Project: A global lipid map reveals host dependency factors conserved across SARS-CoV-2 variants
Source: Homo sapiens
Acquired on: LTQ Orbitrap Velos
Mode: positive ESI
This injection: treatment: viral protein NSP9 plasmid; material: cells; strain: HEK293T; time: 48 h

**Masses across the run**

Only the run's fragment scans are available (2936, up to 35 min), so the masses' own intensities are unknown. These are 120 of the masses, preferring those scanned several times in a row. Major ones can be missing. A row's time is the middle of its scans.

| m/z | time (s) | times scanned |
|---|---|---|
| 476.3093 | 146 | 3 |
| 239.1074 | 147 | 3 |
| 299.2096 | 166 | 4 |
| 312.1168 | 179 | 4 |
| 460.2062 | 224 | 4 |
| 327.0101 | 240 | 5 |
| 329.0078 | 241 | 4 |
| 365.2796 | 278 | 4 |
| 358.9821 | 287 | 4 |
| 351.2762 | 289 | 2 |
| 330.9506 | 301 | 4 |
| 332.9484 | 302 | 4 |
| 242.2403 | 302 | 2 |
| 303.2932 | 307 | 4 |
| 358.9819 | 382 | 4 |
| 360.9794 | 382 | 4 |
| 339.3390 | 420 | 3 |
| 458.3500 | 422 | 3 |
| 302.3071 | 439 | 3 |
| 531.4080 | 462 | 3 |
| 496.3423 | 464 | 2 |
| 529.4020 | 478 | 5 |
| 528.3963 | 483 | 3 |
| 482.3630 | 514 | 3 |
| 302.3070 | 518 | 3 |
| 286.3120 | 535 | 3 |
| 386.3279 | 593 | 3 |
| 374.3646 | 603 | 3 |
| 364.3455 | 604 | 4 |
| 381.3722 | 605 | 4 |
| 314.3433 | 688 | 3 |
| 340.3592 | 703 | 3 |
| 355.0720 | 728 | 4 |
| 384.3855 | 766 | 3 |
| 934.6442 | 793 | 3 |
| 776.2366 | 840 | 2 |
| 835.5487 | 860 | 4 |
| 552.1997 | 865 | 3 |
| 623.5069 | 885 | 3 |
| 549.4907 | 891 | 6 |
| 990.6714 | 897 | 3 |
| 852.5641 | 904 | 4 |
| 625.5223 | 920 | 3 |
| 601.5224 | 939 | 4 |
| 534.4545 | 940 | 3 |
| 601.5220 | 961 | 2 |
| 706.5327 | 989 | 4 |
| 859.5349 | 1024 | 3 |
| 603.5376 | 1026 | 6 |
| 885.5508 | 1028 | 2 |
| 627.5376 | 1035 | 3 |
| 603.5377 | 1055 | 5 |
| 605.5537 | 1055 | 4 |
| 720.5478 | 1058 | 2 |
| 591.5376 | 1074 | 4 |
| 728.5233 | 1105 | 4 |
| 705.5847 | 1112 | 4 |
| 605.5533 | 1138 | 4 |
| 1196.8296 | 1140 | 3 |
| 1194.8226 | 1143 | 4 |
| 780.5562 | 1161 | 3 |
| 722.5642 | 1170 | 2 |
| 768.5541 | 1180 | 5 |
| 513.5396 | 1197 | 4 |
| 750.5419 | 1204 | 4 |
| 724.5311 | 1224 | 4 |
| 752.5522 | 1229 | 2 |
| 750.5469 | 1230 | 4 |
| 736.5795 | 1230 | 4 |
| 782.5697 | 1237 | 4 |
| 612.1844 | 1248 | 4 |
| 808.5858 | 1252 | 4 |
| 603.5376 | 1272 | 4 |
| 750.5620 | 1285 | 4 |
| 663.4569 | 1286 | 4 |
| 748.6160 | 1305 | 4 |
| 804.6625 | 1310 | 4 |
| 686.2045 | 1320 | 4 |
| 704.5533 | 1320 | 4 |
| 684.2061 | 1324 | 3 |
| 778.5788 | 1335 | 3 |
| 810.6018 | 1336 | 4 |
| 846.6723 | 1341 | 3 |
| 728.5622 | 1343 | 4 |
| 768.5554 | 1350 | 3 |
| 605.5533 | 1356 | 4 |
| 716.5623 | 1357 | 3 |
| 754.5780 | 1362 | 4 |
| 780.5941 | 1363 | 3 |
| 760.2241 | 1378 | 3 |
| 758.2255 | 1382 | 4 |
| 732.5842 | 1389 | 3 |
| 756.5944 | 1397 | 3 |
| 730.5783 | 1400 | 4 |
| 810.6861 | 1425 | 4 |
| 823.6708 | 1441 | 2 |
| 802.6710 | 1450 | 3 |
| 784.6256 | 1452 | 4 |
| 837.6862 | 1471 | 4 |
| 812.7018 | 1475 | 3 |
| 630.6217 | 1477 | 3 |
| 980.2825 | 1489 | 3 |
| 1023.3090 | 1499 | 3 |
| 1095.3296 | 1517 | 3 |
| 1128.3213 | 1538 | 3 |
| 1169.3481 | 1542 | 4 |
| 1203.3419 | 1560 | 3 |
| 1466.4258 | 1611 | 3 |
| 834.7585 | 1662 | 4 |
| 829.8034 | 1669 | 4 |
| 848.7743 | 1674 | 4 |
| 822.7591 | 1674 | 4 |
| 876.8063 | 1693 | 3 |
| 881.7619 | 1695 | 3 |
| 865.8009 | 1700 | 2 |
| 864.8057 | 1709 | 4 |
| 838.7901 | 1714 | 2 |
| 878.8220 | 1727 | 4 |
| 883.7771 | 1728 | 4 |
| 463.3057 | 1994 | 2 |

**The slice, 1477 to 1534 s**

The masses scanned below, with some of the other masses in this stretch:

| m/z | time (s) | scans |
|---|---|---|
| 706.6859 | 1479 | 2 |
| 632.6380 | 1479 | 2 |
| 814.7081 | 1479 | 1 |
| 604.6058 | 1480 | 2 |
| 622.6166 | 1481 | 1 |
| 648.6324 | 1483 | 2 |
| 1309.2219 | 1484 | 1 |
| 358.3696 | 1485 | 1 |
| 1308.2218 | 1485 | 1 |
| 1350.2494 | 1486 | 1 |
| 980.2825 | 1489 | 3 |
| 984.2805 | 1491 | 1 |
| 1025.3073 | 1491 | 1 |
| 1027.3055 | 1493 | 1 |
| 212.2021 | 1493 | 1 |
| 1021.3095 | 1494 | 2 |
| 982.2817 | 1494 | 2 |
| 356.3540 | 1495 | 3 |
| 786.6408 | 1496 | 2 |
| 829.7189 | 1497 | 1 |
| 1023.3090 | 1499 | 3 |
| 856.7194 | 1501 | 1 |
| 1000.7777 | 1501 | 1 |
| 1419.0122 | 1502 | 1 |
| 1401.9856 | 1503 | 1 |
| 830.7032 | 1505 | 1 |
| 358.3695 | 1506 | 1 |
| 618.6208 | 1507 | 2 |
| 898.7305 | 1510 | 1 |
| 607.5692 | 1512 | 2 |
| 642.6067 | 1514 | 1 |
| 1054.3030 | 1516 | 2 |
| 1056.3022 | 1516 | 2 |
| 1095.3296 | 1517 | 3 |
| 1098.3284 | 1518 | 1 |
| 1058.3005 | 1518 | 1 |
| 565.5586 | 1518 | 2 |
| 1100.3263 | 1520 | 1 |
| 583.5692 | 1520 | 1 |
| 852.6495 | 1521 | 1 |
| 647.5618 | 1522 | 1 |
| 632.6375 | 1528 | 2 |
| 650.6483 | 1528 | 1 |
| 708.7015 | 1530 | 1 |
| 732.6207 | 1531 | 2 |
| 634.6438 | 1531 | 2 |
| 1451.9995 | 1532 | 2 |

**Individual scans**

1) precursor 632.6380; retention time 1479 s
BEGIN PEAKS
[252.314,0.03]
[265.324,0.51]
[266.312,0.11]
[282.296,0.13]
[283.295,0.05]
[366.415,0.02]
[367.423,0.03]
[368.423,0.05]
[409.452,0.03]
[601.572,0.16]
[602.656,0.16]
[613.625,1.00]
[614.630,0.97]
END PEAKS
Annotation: Composition C42H82NO2+; not identified further. A better scan would help confirm this. Some main peaks are unassigned, so the spectrum may be mixed.

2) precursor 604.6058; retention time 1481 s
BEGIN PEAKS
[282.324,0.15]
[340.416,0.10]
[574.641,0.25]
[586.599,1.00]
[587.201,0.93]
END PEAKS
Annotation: Composition C40H78NO2+; not identified further. A better scan would help confirm this. Some main peaks are unassigned, so the spectrum may be mixed.

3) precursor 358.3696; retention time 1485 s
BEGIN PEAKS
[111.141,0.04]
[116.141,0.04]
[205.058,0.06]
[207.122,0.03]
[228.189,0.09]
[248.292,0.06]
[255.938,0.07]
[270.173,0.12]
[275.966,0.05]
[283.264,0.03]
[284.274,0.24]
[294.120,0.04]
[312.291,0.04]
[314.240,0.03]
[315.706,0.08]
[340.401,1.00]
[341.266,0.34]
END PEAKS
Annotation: Ion formula probably C22H48NO2+. Some main peaks are unassigned, so the spectrum may be mixed.

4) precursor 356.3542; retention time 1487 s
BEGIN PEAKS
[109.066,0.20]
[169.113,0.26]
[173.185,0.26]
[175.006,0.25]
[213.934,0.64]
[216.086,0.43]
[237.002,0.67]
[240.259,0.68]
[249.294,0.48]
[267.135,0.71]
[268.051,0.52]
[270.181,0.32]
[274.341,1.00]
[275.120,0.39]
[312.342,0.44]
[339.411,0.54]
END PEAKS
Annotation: Composition C22H46NO2+; not identified further.

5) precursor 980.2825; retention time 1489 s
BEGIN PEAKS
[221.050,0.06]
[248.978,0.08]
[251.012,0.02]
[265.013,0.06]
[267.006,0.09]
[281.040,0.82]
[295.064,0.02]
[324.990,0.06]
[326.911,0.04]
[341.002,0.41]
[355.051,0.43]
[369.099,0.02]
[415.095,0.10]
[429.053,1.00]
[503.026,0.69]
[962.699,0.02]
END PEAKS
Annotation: Likely siloxane background ion. A better scan would help confirm this.

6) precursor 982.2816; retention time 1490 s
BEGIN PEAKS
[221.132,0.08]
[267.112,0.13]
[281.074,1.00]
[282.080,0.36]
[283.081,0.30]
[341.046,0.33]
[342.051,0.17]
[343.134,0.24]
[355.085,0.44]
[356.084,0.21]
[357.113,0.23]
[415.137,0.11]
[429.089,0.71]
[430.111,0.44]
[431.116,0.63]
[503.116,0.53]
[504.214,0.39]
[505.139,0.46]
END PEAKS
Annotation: Likely siloxane background ion. A better scan would help confirm this.

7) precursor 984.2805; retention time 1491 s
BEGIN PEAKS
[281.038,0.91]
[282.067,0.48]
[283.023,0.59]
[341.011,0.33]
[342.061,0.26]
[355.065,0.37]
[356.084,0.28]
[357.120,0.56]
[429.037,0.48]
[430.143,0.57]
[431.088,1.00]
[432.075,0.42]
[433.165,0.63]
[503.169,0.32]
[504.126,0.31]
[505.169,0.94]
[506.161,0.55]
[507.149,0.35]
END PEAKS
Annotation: Likely siloxane background ion. A better scan would help confirm this.

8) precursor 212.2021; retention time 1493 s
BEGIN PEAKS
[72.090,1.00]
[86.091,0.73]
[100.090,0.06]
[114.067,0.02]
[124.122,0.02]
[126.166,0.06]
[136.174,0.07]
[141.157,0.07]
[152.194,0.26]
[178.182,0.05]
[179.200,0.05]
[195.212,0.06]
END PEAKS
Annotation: Ion formula probably C13H26NO+. A better scan would help confirm this. Some main peaks are unassigned, so the spectrum may be mixed.

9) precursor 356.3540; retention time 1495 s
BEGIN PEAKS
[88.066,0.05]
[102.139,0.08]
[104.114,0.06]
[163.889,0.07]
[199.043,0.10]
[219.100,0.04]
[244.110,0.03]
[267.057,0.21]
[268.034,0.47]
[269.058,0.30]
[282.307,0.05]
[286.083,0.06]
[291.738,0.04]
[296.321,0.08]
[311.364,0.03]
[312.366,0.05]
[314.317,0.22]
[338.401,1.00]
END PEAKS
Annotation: Ion formula probably C22H46NO2+. Some main peaks are unassigned, so the spectrum may be mixed.

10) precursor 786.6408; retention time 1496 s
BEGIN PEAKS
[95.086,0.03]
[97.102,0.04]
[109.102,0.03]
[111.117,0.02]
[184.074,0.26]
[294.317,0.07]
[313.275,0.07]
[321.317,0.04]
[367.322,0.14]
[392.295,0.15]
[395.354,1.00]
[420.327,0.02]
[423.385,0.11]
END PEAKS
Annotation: Tentatively the lipid PE O-40:2 (C45H88NO7P, [M+H]+).
Peak formulas, by exact mass:
  m/z 423.385 C27H51O3+
  m/z 395.354 C25H47O3+
  m/z 392.295 C20H43NO4P+
  m/z 367.322 C23H43O3+
  m/z 321.317 C22H41O+
  m/z 313.275 C19H37O3+
  m/z 294.317 C20H40N+
  m/z 184.074 C5H15NO4P+

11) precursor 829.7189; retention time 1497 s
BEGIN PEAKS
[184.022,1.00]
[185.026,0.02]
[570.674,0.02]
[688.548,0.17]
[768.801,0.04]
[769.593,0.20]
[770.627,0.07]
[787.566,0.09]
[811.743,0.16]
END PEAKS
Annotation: Ion formula probably C48H98N2O6P+. A better scan would help confirm this. Some main peaks are unassigned, so the spectrum may be mixed.

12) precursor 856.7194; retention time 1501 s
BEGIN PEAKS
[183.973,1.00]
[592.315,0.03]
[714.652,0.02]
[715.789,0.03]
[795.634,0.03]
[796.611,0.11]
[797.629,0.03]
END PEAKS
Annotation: Ion formula probably C50H99NO7P+. A better scan would help confirm this. Some main peaks are unassigned, so the spectrum may be mixed.

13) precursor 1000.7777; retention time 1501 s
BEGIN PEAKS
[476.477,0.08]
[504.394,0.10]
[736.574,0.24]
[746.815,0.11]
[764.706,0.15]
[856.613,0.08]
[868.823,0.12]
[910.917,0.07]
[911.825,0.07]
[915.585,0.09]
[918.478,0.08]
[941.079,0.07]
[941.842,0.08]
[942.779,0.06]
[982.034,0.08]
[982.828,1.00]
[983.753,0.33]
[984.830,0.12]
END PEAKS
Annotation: Ion formula probably C60H107NO8P+. A better scan would help confirm this.

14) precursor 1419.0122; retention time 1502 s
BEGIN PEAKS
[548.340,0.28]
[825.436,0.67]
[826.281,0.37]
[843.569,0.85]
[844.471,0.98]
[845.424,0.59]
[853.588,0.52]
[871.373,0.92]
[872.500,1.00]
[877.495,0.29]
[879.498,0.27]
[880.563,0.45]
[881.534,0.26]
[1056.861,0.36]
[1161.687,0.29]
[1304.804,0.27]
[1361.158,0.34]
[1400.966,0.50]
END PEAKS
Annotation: Ion formula probably C77H146NO17P2+. Some main peaks are unassigned, so the spectrum may be mixed.

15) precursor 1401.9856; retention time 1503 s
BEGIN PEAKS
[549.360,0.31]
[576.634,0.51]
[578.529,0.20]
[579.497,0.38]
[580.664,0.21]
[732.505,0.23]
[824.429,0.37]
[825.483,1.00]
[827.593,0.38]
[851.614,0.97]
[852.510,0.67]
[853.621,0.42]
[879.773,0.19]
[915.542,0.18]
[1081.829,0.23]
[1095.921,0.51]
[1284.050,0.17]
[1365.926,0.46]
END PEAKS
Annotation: Ion formula probably C77H143O17P2+. Another ion of the same compound would help confirm this. Some main peaks are unassigned, so the spectrum may be mixed.

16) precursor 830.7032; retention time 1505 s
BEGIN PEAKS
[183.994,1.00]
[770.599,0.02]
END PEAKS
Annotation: Ion formula probably C48H97NO7P+. A better scan would help confirm this.

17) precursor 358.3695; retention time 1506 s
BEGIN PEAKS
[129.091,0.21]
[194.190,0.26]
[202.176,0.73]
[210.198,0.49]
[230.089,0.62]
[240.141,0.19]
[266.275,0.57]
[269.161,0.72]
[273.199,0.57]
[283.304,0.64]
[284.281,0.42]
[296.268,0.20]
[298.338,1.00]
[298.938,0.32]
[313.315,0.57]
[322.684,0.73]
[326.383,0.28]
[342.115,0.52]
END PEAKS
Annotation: Ion formula probably C22H48NO2+. A better scan would help confirm this.

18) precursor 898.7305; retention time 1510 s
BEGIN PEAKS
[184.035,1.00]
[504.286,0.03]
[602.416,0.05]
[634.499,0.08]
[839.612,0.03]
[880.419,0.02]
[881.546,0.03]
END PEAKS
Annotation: Ion formula probably C52H101NO8P+. A better scan would help confirm this.

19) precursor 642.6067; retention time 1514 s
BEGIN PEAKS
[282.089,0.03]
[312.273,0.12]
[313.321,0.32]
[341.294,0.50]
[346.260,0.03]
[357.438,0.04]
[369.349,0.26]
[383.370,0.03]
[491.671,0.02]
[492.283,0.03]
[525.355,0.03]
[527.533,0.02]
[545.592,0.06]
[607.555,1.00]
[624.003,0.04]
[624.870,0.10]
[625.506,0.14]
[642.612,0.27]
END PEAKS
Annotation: Ion formula probably C39H80NO5+.

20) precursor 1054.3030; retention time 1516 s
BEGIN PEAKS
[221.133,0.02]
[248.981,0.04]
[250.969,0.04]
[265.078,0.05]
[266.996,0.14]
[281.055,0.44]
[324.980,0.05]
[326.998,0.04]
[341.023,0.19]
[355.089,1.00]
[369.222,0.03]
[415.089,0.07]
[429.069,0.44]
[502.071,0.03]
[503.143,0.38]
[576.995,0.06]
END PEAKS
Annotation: Likely siloxane background ion. A better scan would help confirm this.

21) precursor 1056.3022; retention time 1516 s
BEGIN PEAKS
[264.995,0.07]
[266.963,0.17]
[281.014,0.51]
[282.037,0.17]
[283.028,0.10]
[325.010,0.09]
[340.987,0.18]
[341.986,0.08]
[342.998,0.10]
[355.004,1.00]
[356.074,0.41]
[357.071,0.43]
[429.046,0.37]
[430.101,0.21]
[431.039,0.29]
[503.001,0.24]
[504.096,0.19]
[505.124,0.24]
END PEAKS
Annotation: Likely siloxane background ion. A better scan would help confirm this.

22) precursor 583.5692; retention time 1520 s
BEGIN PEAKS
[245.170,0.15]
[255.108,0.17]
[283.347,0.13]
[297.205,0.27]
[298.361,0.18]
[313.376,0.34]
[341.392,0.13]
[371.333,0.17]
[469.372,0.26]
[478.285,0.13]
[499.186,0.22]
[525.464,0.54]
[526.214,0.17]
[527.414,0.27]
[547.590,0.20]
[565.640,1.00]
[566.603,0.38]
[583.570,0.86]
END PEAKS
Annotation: Composition C37H75O4+; not identified further. A better scan would help confirm this. Some main peaks are unassigned, so the spectrum may be mixed.

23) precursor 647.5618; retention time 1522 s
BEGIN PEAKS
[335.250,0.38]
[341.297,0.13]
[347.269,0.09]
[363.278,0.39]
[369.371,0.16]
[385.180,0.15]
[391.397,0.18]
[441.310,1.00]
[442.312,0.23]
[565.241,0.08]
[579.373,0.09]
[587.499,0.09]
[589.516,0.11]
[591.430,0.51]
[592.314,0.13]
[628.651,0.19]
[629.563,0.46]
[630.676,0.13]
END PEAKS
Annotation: Ion formula probably C39H76NaO5+. Another ion of the same compound would help confirm this.

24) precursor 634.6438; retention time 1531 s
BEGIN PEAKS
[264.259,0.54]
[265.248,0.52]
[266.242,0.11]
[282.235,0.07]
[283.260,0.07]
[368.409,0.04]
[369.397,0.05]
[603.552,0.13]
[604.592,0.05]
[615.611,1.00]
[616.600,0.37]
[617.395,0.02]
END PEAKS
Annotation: Ion formula probably C42H82NO2+. The selected precursor is its M+2 isotope peak.

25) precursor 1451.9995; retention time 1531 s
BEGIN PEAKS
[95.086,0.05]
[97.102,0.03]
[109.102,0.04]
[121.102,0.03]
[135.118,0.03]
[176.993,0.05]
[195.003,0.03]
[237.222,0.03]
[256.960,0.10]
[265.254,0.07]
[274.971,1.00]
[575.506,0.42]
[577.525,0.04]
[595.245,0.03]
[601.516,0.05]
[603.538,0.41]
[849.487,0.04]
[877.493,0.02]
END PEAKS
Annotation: C79H146NaO17P2+; most likely C79H146O17P2 as [M+Na]+. No structure assigned. Class: Glycerophospholipids.
Peak formulas, by exact mass:
  m/z 274.971 C3H10NaO9P2+
  m/z 265.254 C18H33O+
  m/z 256.960 C3H8NaO8P2+
  m/z 176.993 C3H7NaO5P+
  m/z 95.086 C7H11+

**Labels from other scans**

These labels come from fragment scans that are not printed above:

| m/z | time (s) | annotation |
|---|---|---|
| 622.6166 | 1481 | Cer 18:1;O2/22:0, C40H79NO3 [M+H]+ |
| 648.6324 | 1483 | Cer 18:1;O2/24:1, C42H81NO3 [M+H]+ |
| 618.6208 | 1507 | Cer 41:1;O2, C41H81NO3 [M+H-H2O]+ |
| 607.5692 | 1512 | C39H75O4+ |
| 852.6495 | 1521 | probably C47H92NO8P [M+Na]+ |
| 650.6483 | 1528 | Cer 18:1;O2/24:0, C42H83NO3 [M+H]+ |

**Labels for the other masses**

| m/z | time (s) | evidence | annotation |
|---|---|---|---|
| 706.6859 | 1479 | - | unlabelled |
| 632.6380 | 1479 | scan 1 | probably C42H82NO2+ (the spectrum may be mixed) |
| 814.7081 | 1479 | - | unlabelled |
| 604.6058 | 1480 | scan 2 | probably C40H78NO2+ (the spectrum may be mixed) |
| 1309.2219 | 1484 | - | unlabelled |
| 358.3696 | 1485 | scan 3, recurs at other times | tentatively C22H48NO2+ (the spectrum may be mixed) (perhaps background, or a peak's tail) |
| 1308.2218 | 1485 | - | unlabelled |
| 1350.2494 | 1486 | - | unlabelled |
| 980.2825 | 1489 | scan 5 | probably a siloxane background ion |
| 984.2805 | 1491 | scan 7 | probably a siloxane background ion |
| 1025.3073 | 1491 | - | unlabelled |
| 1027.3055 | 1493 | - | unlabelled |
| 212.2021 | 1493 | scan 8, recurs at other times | tentatively C13H26NO+ (the spectrum may be mixed) (perhaps background, or a peak's tail) |
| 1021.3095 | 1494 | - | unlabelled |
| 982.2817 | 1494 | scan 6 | probably a siloxane background ion |
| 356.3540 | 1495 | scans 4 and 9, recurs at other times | probably C22H46NO2+ (perhaps background, or a peak's tail) |
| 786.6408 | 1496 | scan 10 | tentatively PE O-40:2, C45H88NO7P [M+H]+ |
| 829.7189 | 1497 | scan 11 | tentatively C48H98N2O6P+ (the spectrum may be mixed) |
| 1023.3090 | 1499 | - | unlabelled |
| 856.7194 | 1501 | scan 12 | tentatively C50H99NO7P+ (the spectrum may be mixed) |
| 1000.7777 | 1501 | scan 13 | tentatively C60H107NO8P+ |
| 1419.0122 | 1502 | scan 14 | tentatively C77H146NO17P2+ (the spectrum may be mixed) |
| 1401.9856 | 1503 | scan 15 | tentatively C77H143O17P2+ (the spectrum may be mixed) |
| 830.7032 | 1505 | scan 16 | tentatively C48H97NO7P+ |
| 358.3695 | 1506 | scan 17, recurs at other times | tentatively C22H48NO2+ (perhaps background, or a peak's tail) |
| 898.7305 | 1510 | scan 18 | tentatively C52H101NO8P+ |
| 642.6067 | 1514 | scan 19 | tentatively C39H80NO5+ |
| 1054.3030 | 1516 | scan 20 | probably a siloxane background ion |
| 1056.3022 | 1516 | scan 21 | probably a siloxane background ion |
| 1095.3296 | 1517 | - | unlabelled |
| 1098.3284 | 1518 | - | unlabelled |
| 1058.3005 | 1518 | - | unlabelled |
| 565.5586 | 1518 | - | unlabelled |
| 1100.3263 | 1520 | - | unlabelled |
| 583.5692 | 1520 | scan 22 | probably C37H75O4+ (the spectrum may be mixed) |
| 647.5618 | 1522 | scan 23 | tentatively C39H76NaO5+ |
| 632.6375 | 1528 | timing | probably [M+H-H2O]+ of the molecule that gives 650.6483 (Cer 18:1;O2/24:0) |
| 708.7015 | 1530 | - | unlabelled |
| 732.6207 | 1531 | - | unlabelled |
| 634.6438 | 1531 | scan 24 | perhaps an isotope peak of C42H82NO2+ |
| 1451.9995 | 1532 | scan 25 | probably C79H146O17P2 [M+Na]+ |

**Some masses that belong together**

- At 1528 s, 2 masses probably come from one molecule, Cer 18:1;O2/24:0 (C42H83NO3): 650.6483 [M+H]+ and 632.6375 [M+H-H2O]+.